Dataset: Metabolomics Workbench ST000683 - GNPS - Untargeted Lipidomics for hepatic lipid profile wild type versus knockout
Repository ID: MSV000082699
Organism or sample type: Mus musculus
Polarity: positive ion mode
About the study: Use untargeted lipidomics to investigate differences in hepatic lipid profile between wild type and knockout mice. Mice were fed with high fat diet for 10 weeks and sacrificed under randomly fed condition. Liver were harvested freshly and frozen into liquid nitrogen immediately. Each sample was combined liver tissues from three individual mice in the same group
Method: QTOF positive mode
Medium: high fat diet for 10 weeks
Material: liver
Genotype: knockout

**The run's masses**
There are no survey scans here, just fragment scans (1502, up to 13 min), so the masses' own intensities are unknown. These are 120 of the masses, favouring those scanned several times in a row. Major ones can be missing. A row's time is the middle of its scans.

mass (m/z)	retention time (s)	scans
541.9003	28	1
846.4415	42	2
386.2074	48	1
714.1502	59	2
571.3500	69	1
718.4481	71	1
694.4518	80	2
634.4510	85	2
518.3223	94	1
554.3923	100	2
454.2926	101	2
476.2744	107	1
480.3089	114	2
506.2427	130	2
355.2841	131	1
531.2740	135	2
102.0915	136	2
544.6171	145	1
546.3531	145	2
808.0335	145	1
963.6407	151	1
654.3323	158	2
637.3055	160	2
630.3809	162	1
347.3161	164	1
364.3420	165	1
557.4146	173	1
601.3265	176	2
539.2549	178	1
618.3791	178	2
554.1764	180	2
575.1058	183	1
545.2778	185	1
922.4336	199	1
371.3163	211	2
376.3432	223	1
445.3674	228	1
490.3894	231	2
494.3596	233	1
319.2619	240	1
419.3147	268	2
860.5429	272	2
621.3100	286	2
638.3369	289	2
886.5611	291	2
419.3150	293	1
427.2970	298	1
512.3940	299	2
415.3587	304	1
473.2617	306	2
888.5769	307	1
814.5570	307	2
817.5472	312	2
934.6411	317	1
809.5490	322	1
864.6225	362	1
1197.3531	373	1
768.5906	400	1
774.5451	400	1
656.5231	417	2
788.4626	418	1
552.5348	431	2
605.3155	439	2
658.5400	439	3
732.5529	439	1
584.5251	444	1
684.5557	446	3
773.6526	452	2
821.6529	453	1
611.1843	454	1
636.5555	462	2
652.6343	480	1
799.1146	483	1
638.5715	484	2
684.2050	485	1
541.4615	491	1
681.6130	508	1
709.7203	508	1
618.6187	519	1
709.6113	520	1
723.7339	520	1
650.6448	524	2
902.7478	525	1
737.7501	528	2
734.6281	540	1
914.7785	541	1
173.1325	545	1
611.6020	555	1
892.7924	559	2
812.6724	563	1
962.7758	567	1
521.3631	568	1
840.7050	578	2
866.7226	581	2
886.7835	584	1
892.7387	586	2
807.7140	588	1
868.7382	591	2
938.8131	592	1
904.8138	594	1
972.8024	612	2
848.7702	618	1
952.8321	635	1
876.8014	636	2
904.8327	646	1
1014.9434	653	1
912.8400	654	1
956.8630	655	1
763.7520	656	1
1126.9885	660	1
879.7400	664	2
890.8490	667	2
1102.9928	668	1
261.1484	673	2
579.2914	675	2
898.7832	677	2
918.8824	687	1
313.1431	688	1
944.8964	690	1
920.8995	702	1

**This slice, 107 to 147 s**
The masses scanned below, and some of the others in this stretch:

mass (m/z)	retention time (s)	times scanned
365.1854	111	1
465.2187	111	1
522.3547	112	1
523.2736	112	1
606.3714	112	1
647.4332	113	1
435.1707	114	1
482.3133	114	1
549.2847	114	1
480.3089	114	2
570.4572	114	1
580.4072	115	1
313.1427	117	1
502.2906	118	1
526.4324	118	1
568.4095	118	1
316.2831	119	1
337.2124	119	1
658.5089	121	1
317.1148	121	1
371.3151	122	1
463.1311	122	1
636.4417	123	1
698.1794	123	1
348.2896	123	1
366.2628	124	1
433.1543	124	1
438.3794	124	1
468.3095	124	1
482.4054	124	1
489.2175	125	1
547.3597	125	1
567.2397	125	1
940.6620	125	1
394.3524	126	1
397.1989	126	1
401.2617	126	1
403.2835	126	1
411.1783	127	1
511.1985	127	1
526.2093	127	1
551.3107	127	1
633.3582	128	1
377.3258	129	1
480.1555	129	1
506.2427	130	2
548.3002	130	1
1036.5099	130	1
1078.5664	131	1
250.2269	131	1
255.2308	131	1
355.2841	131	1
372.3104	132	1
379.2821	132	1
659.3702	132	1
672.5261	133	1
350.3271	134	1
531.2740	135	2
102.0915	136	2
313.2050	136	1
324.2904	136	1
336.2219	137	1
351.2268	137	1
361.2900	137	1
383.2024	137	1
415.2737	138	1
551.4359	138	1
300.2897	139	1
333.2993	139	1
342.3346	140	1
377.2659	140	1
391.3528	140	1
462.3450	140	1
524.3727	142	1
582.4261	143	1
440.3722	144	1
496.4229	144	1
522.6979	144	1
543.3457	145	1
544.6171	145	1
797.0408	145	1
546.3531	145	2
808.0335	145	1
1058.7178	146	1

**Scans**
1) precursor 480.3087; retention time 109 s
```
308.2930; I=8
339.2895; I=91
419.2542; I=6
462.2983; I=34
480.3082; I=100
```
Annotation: [M+H]+ of LPE 18:1, C23H46NO7P (rule-based lipid annotation).
Peak formulas, by exact mass: 480.3082 C23H47NO7P+ (precursor) | 462.2983 C23H45NO6P+ (loss of H2O) | 419.2542 C21H40O6P+ (loss of C2H7NO) | 339.2895 C21H39O3+ | 308.2930 C20H38NO+

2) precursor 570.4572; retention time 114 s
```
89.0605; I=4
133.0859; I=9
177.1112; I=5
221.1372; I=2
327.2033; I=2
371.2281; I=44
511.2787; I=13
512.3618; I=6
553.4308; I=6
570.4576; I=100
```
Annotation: Ion C29H64NO9+, likely [M+NH4]+ of C29H60O9; structure open.
Structure candidates for C29H60O9 [M+NH4]+, most likely first: 0.23 CCCCCCCCCCCC(C)OCCOCCOCCOCCOCCOCCOCCOCCO | 0.06 CCCCCCCCCCCCCOCCOCCOCCOCCOCCOCCOCCOCCO | 0.03 CCCCCCC(CCCCCC)OCCOCCOCCOCCOCCOCCOCCOCCO (in silico) | 0.68 other
Peak formulas, by exact mass: 570.4576 C29H64NO9+ (precursor) | 553.4308 C29H61O9+ (loss of NH3) | 371.2281 C16H35O9+ | 327.2033 C14H31O8+ | 177.1112 C8H17O4+ | 133.0859 C6H13O3+ | 89.0605 C4H9O2+

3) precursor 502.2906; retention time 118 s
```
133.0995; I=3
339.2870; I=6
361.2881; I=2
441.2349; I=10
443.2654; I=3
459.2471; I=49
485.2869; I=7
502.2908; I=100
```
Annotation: Appears at about the same time as scan 1, and the two masses fit one molecule, C23H46NO7P, as [M+H]+ there and [M+Na]+ here. Tentative: LPE 18:1 (C23H46NO7P, [M+Na]+). Compound class: lysophosphatidylethanolamine.
Peak formulas, by exact mass: 502.2908 C23H46NNaO7P+ (precursor) | 459.2471 C21H41NaO7P+ (loss of C2H5N) | 441.2349 C21H39NaO6P+ (loss of C2H7NO) | 339.2870 C19H40NaO3+

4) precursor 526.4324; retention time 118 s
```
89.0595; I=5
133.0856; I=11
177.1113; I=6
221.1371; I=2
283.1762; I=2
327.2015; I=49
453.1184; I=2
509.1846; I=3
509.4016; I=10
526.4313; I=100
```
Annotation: Ion C27H60NO8+, likely [M+NH4]+ of C27H56O8; structure open. Class: Organooxygen compounds.
Peak formulas, by exact mass: 526.4313 C27H60NO8+ (precursor) | 509.4016 C27H57O8+ (loss of NH3) | 327.2015 C14H31O8+ | 283.1762 C12H27O7+

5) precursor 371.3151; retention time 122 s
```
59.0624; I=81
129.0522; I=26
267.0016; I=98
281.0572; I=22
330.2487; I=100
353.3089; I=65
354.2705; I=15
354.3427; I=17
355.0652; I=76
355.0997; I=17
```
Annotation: Tentative composition C22H43O4+. The call may need more than this one scan.

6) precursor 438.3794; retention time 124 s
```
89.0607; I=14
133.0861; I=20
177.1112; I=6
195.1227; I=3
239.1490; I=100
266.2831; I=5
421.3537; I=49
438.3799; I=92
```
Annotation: Ion C23H52NO6+, likely [M+NH4]+ of C23H48O6; structure open. Class: Organooxygen compounds.
Structure candidates for C23H48O6 [M+NH4]+, most likely first: 0.20 2-[2-[2-[2-(2-tridecoxyethoxy)ethoxy]ethoxy]ethoxy]ethanol, CCCCCCCCCCCCCOCCOCCOCCOCCOCCO | 0.08 CCCCCCCCCCCC(C)OCCOCCOCCOCCOCCO (in silico) | 0.03 CC(C)CC(C)CCCC(C)CCOCCOCCOCCOCCOCCO | 0.69 other
Peak formulas, by exact mass: 438.3799 C23H52NO6+ (precursor) | 421.3537 C23H49O6+ (loss of NH3) | 239.1490 C10H23O6+

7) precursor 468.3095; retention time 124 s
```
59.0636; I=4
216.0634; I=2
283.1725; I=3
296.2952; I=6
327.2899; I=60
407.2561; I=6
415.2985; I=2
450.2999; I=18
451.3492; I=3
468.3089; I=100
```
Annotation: LPE 17:0, C22H46NO7P, [M+H]+; lysophosphatidylethanolamine by its class-specific fragments. The spectrum gives chain length, not branching or attachment site.
Peak formulas, by exact mass: 468.3089 C22H47NO7P+ (precursor) | 450.2999 C22H45NO6P+ (loss of H2O) | 407.2561 C20H40O6P+ (loss of C2H7NO) | 327.2899 C20H39O3+ | 296.2952 C19H38NO+

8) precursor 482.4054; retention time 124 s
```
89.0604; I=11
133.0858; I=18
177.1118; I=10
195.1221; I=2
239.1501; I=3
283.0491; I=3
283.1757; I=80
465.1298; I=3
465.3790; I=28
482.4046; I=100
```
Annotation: Ion C25H56NO7+, likely [M+NH4]+ of C25H52O7; structure open. Class: Organooxygen compounds.
Structure candidates for C25H52O7 [M+NH4]+, most likely first: 0.22 CCCCCCCCCCCCCOCCOCCOCCOCCOCCOCCO | 0.10 CCCCCCCCCCCC(C)OCCOCCOCCOCCOCCOCCO (in silico) | 0.68 other
Peak formulas, by exact mass: 482.4046 C25H56NO7+ (precursor) | 465.3790 C25H53O7+ (loss of NH3) | 283.1757 C12H27O7+

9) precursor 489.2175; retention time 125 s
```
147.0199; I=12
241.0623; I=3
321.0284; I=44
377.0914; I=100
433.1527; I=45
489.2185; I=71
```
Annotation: Tentative composition C23H39O7P2+. This ion alone may not settle the call.
Peak formulas, by exact mass: 489.2185 C23H39O7P2+ (precursor) | 433.1527 C19H31O7P2+ (loss of C4H8) | 377.0914 C15H23O7P2+ | 321.0284 C11H15O7P2+ | 147.0199 C5H8O3P+

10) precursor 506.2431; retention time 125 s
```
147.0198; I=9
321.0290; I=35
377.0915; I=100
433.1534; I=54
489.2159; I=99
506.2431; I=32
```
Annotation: Ion C23H42NO7P2+, likely [M+NH4]+ of C23H38O7P2; structure open.
Structure candidates for C23H38O7P2 [M+NH4]+, most likely first: 0.18 CC(C)(C)c1cc(C(C)(C)C)c(OP2OCC3(CO2)COP(=O)(O)OC3)c(C(C)(C)C)c1 (in silico) | 0.82 other
Peak formulas, by exact mass: 506.2431 C23H42NO7P2+ (precursor) | 489.2159 C23H39O7P2+ (loss of NH3) | 433.1534 C19H31O7P2+ (loss of C4H11N) | 377.0915 C15H23O7P2+ | 321.0290 C11H15O7P2+ | 147.0198 C5H8O3P+

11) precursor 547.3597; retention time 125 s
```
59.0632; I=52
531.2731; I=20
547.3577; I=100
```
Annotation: Tentative composition C27H56KO8+. This ion alone may not settle the call.

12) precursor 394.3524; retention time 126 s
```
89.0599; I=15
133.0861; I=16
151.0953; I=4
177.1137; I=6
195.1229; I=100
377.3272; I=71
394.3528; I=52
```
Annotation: Ion C21H48NO5+, likely [M+NH4]+ of C21H44O5; structure open. Class: Organooxygen compounds.
Structure candidates for C21H44O5 [M+NH4]+, most likely first: 0.26 2-[2-[2-(2-tridecoxyethoxy)ethoxy]ethoxy]ethanol, CCCCCCCCCCCCCOCCOCCOCCOCCO | 0.03 2-[2-[2-[2-(11-methyldodecoxy)ethoxy]ethoxy]ethoxy]ethanol, CC(C)CCCCCCCCCCOCCOCCOCCOCCO | 0.71 other
Peak formulas, by exact mass: 394.3528 C21H48NO5+ (precursor) | 377.3272 C21H45O5+ (loss of NH3) | 195.1229 C8H19O5+

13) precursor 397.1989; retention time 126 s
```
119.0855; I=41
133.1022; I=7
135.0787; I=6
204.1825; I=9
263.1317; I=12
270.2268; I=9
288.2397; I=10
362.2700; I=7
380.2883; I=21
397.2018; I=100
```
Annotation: Low-mass fragments fit 133.1022 C10H13+, 119.0855 C9H11+.

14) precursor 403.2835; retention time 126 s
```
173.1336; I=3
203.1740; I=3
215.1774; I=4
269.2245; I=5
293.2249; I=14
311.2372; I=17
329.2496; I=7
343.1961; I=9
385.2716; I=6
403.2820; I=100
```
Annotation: Ion formula C25H39O4+; adduct and structure open.
Peak formulas, by exact mass: 403.2820 C25H39O4+ (precursor) | 385.2716 C25H37O3+ (loss of H2O) | 329.2496 C22H33O2+ (loss of C3H6O2) | 311.2372 C22H31O+ (loss of C3H8O3) | 293.2249 C22H29+ | 173.1336 C13H17+

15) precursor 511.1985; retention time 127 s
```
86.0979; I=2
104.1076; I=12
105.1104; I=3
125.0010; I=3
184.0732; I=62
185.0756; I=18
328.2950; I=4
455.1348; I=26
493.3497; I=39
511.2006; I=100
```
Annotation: Comes out with scan 10, and the two masses fit one molecule, C23H38O7P2, as [M+NH4]+ there and [M+Na]+ here. From this scan alone: Mass differences fit C4H8 to 455.1348. Low-mass fragments fit 104.1076 C5H14NO+.

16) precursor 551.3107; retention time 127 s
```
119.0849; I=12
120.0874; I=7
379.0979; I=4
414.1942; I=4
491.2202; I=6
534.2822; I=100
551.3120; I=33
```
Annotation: Mass differences fit NH3 to 534.2822. Low-mass fragments fit 119.0849 C9H11+.

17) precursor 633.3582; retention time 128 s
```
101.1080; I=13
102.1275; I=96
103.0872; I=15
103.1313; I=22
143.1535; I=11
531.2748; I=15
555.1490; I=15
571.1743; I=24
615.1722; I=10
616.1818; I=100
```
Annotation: Low-mass fragments fit 143.1535 C8H19N2+, 103.0872 C4H11N2O+, 102.1275 C6H16N+, 101.1080 C5H13N2+.

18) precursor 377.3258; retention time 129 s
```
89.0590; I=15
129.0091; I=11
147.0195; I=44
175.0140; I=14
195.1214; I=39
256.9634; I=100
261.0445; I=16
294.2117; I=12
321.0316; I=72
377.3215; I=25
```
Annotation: Elutes with scan 12, and the two masses fit one molecule, C21H44O5, as [M+NH4]+ there and [M+H]+ here. The ion is then C21H45O5+.

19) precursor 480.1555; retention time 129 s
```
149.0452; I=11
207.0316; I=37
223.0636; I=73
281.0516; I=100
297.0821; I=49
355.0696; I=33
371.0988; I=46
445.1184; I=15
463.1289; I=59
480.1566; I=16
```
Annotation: Mass differences fit NH3 to 463.1289, H2O + NH3 to 445.1184.

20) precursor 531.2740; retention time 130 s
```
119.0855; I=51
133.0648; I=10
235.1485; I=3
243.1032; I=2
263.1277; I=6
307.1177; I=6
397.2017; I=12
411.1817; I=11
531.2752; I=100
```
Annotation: Tentative composition C33H39O6+. This ion alone may not settle the call.
Peak formulas, by exact mass: 531.2752 C33H39O6+ (precursor) | 411.1817 C24H27O6+ | 397.2017 C24H29O5+ | 307.1177 C16H19O6+ | 263.1277 C15H19O4+ | 235.1485 C18H19+ | 133.0648 C9H9O+ | 119.0855 C9H11+

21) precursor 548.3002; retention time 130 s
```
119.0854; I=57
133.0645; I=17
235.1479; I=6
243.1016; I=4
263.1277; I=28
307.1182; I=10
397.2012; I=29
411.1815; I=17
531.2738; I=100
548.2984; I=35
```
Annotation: Ion C33H42NO6+, likely [M+NH4]+ of C33H38O6; structure open.
Peak formulas, by exact mass: 548.2984 C33H42NO6+ (precursor) | 531.2738 C33H39O6+ (loss of NH3) | 411.1815 C24H27O6+ | 397.2012 C24H29O5+ | 307.1182 C16H19O6+ | 263.1277 C15H19O4+ | 235.1479 C18H19+ | 133.0645 C9H9O+ | 119.0854 C9H11+

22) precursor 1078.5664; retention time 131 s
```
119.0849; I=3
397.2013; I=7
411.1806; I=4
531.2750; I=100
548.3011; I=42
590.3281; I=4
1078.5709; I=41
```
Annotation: Comes out with scan 21, and the two masses fit one molecule, C33H38O6, as [M+NH4]+ there and [2M+NH4]+ here. That would make the ion C66H80NO12+.

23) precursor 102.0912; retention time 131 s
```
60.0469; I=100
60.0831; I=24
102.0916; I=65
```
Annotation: Tentative composition C5H12NO+.

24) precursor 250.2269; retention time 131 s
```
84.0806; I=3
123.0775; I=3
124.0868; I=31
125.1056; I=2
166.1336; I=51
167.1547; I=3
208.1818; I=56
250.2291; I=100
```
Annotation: Ion C15H28N3+, likely [M+H]+ of C15H27N3; structure open.
Peak formulas, by exact mass: 250.2291 C15H28N3+ (precursor) | 208.1818 C12H22N3+ (loss of C3H6) | 167.1547 C10H19N2+ (loss of C5H9N) | 166.1336 C9H16N3+ (loss of C6H12) | 124.0868 C6H10N3+ | 84.0806 C5H10N+

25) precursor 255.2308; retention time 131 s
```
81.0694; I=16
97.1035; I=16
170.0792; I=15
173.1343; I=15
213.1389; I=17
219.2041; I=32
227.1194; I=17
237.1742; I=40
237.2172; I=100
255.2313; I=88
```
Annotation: Ion formula C16H31O2+; adduct and structure open.

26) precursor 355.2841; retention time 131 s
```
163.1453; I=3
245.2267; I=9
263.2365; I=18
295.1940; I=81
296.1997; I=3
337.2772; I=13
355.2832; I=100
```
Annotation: Tentative composition C19H40NaO4+. This ion alone may not settle the call.

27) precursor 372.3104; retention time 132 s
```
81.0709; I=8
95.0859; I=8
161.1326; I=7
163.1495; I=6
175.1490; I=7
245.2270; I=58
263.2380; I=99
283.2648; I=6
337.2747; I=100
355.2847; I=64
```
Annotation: Ion formula C21H42NO4+; adduct and structure open.
Peak formulas, by exact mass: 355.2847 C21H39O4+ (loss of NH3) | 337.2747 C21H37O3+ (loss of H2O + NH3) | 283.2648 C18H35O2+ (loss of C3H7NO2) | 263.2380 C18H31O+ | 245.2270 C18H29+ | 175.1490 C13H19+ | 161.1326 C12H17+ | 95.0859 C7H11+ | 81.0709 C6H9+

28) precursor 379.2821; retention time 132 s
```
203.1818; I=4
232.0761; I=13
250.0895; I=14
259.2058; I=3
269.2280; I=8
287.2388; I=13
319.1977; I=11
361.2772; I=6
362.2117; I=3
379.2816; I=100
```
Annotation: Tentative composition C23H39O4+. This scan alone may not settle the call.

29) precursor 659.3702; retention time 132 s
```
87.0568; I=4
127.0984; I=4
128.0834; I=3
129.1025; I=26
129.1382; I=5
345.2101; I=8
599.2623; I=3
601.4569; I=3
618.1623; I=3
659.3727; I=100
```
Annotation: Low-mass fragments fit 129.1382 C7H17N2+.

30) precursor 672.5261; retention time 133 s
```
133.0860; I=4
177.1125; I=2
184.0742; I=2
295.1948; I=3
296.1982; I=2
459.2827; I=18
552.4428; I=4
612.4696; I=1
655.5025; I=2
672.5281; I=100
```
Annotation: Ion C34H74NO11+, likely [M+NH4]+ of C34H70O11; structure open. Class: Organooxygen compounds.
Structure candidates for C34H70O11 [M+NH4]+, most likely first: 0.35 CCCCCCCCCCCCCCOCCOCCOCCOCCOCCOCCOCCOCCOCCOCCO | 0.05 CCCCCCCCCCCCC(C)OCCOCCOCCOCCOCCOCCOCCOCCOCCOCCO (in silico) | 0.60 other
Peak formulas, by exact mass: 672.5281 C34H74NO11+ (precursor) | 655.5025 C34H71O11+ (loss of NH3) | 612.4696 C31H66NO10+ (loss of C3H8O) | 459.2827 C20H43O11+ | 296.1982 C17H28O4+• | 295.1948 C20H25NO+• | 177.1125 C8H17O4+ | 133.0860 C6H13O3+

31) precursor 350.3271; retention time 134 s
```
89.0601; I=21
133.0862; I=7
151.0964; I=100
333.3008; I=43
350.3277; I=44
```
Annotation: [M+NH4]+ of C19H40O4; a weak lead is 2-[2-(2-tridecoxyethoxy)ethoxy]ethanol, CCCCCCCCCCCCCOCCOCCOCCO or something close to it. Class: Organooxygen compounds.
Peak formulas, by exact mass: 350.3277 C19H44NO4+ (precursor) | 333.3008 C19H41O4+ (loss of NH3) | 151.0964 C6H15O4+

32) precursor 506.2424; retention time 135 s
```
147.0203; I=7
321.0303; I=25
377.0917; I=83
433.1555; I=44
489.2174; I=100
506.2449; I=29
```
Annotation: Ion C23H42NO7P2+, likely [M+NH4]+ of C23H38O7P2; structure open.
Structure candidates for C23H38O7P2 [M+NH4]+, most likely first: 0.18 CC(C)(C)c1cc(C(C)(C)C)c(OP2OCC3(CO2)COP(=O)(O)OC3)c(C(C)(C)C)c1 (in silico) | 0.82 other
Peak formulas, by exact mass: 506.2449 C23H42NO7P2+ (precursor) | 489.2174 C23H39O7P2+ (loss of NH3) | 433.1555 C19H31O7P2+ (loss of C4H11N) | 377.0917 C15H23O7P2+ | 321.0303 C11H15O7P2+ | 147.0203 C5H8O3P+

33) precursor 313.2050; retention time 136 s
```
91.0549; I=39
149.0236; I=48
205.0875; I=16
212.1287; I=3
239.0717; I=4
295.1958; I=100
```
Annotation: Mass differences fit H2O to 295.1958. Low-mass fragments fit 91.0549 C7H7+.

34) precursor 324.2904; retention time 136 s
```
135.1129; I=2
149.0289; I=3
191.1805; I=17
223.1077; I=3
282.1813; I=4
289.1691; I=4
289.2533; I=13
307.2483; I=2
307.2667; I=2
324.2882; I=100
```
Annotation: Ion formula C20H38NO2+; adduct and structure open.
Peak formulas, by exact mass: 324.2882 C20H38NO2+ (precursor) | 289.2533 C20H33O+ (loss of H2O + NH3) | 191.1805 C14H23+

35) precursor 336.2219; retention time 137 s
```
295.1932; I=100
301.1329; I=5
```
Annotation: Tentative formulas, best first: C16H34NO4S+ 0.14.

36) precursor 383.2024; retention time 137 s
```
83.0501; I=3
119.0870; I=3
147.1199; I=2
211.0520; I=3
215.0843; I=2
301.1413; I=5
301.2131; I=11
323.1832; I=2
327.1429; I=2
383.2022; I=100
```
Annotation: Tentative composition C18H32NaO7+. The call may need more than this one scan.

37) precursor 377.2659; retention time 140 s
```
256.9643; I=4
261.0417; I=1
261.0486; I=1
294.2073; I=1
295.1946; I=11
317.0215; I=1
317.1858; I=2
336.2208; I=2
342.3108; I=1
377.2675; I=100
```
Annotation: Tentative composition C21H38NaO4+. This ion alone may not settle the call.

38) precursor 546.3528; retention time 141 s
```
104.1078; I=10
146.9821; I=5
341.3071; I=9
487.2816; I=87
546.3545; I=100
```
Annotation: LPC 18:0, C26H54NO7P, [M+Na]+ (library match).
Peak formulas, by exact mass: 546.3545 C26H54NNaO7P+ (precursor) | 487.2816 C23H45NaO7P+ (loss of C3H9N) | 146.9821 C2H5NaO4P+ | 104.1078 C5H14NO+

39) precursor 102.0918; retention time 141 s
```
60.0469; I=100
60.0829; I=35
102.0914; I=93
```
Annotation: Tentative composition C5H12NO+.

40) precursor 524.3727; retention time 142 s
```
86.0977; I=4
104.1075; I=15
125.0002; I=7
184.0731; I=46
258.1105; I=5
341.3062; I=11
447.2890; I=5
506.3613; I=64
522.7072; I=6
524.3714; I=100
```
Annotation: Appears at about the same time as scan 38, and the two masses fit one molecule, C26H54NO7P, as [M+Na]+ there and [M+H]+ here. LPC 18:0, C26H54NO7P, [M+H]+; lysophosphatidylcholine by its class-specific fragments. The spectrum gives chain length, not branching or attachment site.
Peak formulas, by exact mass: 524.3714 C26H55NO7P+ (precursor) | 506.3613 C26H53NO6P+ (loss of H2O) | 447.2890 C23H44O6P+ | 341.3062 C21H41O3+ | 258.1105 C8H21NO6P+ | 184.0731 C5H15NO4P+ | 125.0002 C2H6O4P+ | 104.1075 C5H14NO+

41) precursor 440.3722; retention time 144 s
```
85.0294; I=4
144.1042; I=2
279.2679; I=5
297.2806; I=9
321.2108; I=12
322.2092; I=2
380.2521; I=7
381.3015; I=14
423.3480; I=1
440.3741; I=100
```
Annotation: Tentative composition C26H50NO4+. Class: Fatty Acyls.
Peak formulas, by exact mass: 440.3741 C26H50NO4+ (precursor) | 423.3480 C26H47O4+ (loss of NH3) | 381.3015 C23H41O4+ (loss of C3H9N) | 297.2806 C19H37O2+ | 279.2679 C19H35O+ | 85.0294 C4H5O2+

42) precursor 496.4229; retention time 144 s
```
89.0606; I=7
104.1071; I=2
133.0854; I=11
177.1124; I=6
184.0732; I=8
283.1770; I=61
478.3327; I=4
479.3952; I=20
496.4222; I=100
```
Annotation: Ion C26H58NO7+, likely [M+NH4]+ of C26H54O7; structure open. Class: Organooxygen compounds.
Structure candidates for C26H54O7 [M+NH4]+, most likely first: 0.48 3,6,9,12,15,18-Hexaoxadotriacontan-1-ol, CCCCCCCCCCCCCCOCCOCCOCCOCCOCCOCCO | 0.05 CCCCCCCCCCCCC(C)OCCOCCOCCOCCOCCOCCO (in silico) | 0.47 other
Peak formulas, by exact mass: 496.4222 C26H58NO7+ (precursor) | 479.3952 C26H55O7+ (loss of NH3) | 283.1770 C12H27O7+

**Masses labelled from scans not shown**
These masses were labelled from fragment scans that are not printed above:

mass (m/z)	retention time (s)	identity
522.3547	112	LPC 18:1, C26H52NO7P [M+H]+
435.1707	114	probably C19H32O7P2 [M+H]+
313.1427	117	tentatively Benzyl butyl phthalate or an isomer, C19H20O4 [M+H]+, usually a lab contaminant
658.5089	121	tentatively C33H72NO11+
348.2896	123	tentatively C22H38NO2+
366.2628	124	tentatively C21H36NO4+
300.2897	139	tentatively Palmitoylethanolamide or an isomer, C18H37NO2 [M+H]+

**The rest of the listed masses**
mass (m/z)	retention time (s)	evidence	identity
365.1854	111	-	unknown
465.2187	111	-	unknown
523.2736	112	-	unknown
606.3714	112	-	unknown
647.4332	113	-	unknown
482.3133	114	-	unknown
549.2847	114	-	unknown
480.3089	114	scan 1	LPE 18:1, C23H46NO7P [M+H]+
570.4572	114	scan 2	probably C29H60O9 [M+NH4]+, in a PEG-type series, so probably a contaminant
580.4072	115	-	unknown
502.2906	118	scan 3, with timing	probably [M+Na]+ of the molecule that gives 480.3089 (LPE 18:1)
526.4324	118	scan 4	probably C27H56O8 [M+NH4]+, in a PEG-type series, so probably a contaminant
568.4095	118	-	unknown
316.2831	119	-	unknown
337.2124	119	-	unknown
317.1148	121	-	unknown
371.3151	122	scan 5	tentatively C22H43O4+
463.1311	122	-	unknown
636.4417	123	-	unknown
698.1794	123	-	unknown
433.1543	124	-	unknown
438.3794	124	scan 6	probably C23H48O6 [M+NH4]+, in a PEG-type series, so probably a contaminant
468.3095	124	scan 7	LPE 17:0, C22H46NO7P [M+H]+
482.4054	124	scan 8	probably C25H52O7 [M+NH4]+, in a PEG-type series, so probably a contaminant
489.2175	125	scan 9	tentatively C23H39O7P2+
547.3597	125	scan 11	tentatively C27H56KO8+
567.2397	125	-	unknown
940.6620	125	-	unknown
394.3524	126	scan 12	probably C21H44O5 [M+NH4]+, in a PEG-type series, so probably a contaminant
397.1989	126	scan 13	unknown
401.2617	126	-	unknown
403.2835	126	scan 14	C25H39O4+
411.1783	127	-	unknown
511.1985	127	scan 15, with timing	probably [M+Na]+ of the molecule that gives 506.2427 (C23H38O7P2)
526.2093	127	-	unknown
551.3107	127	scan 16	unknown
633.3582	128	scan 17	unknown
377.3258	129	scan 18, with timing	probably [M+H]+ of the molecule that gives 394.3524 (C21H44O5), in a PEG-type series, so probably a contaminant
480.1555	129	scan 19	unknown
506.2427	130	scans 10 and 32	probably C23H38O7P2 [M+NH4]+
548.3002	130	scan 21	probably C33H38O6 [M+NH4]+
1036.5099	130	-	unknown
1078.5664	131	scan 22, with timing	probably [2M+NH4]+ of the molecule that gives 548.3002 (C33H38O6)
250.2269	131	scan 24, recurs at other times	probably C15H27N3 [M+H]+ (perhaps background, or a peak's tail)
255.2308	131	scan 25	probably C16H31O2+
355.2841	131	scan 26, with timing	probably [M+Na]+ of the molecule that gives 350.3271 (tentatively 2-[2-(2-tridecoxyethoxy)ethoxy]ethanol or an isomer), usually a lab contaminant
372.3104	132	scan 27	C21H42NO4+
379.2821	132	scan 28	tentatively C23H39O4+
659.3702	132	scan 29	unknown
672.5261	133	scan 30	probably C34H70O11 [M+NH4]+
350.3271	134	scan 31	tentatively 2-[2-(2-tridecoxyethoxy)ethoxy]ethanol or an isomer, C19H40O4 [M+NH4]+, usually a lab contaminant
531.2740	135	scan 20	tentatively C33H39O6+
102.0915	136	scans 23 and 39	tentatively C5H12NO+
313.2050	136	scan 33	unknown
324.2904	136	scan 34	C20H38NO2+
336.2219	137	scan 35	unknown
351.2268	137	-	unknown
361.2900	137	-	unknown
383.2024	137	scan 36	tentatively C18H32NaO7+
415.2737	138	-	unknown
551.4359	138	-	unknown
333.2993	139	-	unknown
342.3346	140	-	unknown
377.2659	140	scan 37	tentatively C21H38NaO4+
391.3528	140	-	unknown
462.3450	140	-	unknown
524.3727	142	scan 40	LPC 18:0, C26H54NO7P [M+H]+
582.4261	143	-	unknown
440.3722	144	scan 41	tentatively C26H50NO4+
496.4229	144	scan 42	probably C26H54O7 [M+NH4]+
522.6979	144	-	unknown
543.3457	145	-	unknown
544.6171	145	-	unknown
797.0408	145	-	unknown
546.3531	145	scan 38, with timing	probably [M+Na]+ of the molecule that gives 524.3727 (LPC 18:0)
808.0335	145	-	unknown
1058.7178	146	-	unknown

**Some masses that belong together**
- At 114 s, 2 masses probably come from one molecule, LPE 18:1 (C23H46NO7P): 480.3089 [M+H]+ and 502.2906 [M+Na]+.
- At 126 s, 2 masses probably come from one molecule, C21H44O5, in a PEG-type series, so probably a contaminant: 394.3524 [M+NH4]+ and 377.3258 [M+H]+.
- At 130 s, 2 masses probably come from one molecule, C23H38O7P2: 506.2427 [M+NH4]+ and 511.1985 [M+Na]+.
- At 130 s, 2 masses probably come from one molecule, C33H38O6: 548.3002 [M+NH4]+ and 1078.5664 [2M+NH4]+.
- At 134 s, 2 masses probably come from one molecule, tentatively 2-[2-(2-tridecoxyethoxy)ethoxy]ethanol or an isomer (C19H40O4), usually a lab contaminant: 350.3271 [M+NH4]+ and 355.2841 [M+Na]+.
- At 142 s, 2 masses probably come from one molecule, LPC 18:0 (C26H54NO7P): 524.3727 [M+H]+ and 546.3531 [M+Na]+.